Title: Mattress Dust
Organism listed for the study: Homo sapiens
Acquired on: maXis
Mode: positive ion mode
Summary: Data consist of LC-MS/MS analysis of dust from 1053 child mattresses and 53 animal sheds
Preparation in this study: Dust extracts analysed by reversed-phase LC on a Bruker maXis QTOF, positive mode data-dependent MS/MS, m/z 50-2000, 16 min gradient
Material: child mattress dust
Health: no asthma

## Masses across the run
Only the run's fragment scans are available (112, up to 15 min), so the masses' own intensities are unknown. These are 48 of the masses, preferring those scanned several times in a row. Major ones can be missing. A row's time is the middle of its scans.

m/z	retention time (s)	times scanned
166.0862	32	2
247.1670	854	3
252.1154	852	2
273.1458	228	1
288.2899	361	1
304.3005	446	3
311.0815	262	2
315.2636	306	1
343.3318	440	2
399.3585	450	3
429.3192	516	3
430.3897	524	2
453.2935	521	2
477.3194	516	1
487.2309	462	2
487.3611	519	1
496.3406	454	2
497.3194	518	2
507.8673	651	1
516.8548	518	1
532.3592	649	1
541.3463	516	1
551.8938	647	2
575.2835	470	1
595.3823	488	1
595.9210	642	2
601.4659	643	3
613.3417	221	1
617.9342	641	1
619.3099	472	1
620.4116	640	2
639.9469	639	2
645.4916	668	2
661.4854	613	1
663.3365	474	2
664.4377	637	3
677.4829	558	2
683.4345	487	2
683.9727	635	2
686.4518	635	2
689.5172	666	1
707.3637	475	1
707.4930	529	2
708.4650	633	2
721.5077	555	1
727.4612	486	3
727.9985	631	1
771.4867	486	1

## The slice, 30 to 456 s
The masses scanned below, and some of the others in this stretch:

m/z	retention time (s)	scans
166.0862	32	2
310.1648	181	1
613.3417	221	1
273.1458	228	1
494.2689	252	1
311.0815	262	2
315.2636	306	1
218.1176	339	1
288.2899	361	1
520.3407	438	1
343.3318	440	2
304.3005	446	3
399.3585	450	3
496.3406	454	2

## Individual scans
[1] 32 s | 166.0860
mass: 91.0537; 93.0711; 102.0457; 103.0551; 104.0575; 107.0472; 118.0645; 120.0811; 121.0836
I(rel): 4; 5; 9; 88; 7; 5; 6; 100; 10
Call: [M+H]+ of Phenylalanine (C9H11NO2); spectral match. NC(Cc1ccccc1)C(=O)O. Class: Organic acids and derivatives / Carboxylic acids and derivatives.
Peak assignments:
91.0537 = C7H7+ benzyl/tropylium
93.0711 = C7H9+
103.0551 = C8H7+
107.0472 = C7H7O+
118.0645 = C8H8N+
120.0811 = C8H10N+ phenylalanine immonium

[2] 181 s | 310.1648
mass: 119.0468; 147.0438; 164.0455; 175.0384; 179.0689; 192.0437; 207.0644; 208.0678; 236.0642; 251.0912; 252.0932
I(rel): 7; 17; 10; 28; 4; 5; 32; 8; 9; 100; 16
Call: Sinapine, C16H24NO5, [M]+, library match (level 2). SMILES C(C[N+](C)(C)C)OC(=O)C=Cc1cc(OC)c(O)c(OC)c1. (Phenylpropanoids and polyketides / Cinnamic acids and derivatives).
Peak assignments:
147.0438 = C9H7O2+ coumaroyl acylium
179.0689 = C10H11O3+
207.0644 = C11H11O4+
251.0912 = C13H15O5+

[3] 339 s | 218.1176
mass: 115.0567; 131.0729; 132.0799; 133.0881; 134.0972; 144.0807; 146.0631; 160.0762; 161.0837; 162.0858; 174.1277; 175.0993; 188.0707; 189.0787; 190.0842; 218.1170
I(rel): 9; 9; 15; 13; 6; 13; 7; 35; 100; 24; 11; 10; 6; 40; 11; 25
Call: Ion C13H16NO2+, likely [M+H]+ of C13H15NO2; structure open. (p = 0.88). Class: Coumarins and derivatives.
Chance of each structure for C13H15NO2 [M+H]+:
Coumarin 2, CCNc1cc2oc(=O)cc(C)c2cc1C (0.48)
CCOc1cccc(=O)c2c(C)[nH]c(C)c12 (0.04)
none of these (0.48)
Peak assignments:
132.0799 = C9H10N+
134.0972 = C9H12N+
144.0807 = C10H10N+
160.0762 = C10H10NO+
174.1277 = C12H16N+
188.0707 = C11H10NO2+
218.1170 = precursor

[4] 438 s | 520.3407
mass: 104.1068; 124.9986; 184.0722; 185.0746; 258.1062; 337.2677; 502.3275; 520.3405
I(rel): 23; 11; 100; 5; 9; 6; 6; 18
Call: Level 3: LPC 18:2 | C26H50NO7P | [M+H]+.
Peak assignments:
104.1068 = C5H14NO+
124.9986 = C2H6O4P+
184.0722 = C5H15NO4P+
502.3275 = C26H49NO6P+
520.3405 = precursor

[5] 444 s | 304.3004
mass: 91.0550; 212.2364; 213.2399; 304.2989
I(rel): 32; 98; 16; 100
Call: Benzododecinium, CCCCCCCCCCCC[N+](C)(C)Cc1ccccc1 or a close isomer (C21H38N, [M]+). (p = 0.97). Class: Benzene and substituted derivatives.
Peak assignments:
91.0550 = C7H7+
212.2364 = C14H30N+
304.2989 = precursor

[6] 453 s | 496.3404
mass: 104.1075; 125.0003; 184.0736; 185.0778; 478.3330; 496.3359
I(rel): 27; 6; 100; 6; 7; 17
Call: LPC 16:0, C24H50NO7P, [M+H]+; lysophosphatidylcholine by its class-specific fragments.
Peak assignments:
104.1075 = C5H14NO+
125.0003 = C2H6O4P+
478.3330 = C24H49NO6P+
496.3359 = precursor

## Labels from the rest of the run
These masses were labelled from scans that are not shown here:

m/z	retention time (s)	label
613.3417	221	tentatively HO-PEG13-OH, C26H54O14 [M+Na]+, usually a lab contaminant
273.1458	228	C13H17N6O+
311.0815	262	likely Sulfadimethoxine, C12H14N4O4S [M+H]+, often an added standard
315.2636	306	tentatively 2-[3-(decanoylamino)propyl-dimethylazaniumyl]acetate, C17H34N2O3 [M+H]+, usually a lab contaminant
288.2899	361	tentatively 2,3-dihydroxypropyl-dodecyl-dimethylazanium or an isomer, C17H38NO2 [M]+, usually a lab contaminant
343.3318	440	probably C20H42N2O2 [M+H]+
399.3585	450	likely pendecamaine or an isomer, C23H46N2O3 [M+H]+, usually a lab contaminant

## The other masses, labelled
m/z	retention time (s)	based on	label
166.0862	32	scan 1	putatively Phenylalanine, C9H11NO2 [M+H]+
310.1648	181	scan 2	putatively Sinapine, C16H24NO5 [M]+
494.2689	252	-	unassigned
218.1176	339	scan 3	probably C13H15NO2 [M+H]+
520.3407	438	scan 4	LPC 18:2, C26H50NO7P [M+H]+
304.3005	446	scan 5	Benzododecinium or an isomer, C21H38N [M]+, usually a lab contaminant
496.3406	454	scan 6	LPC 16:0, C24H50NO7P [M+H]+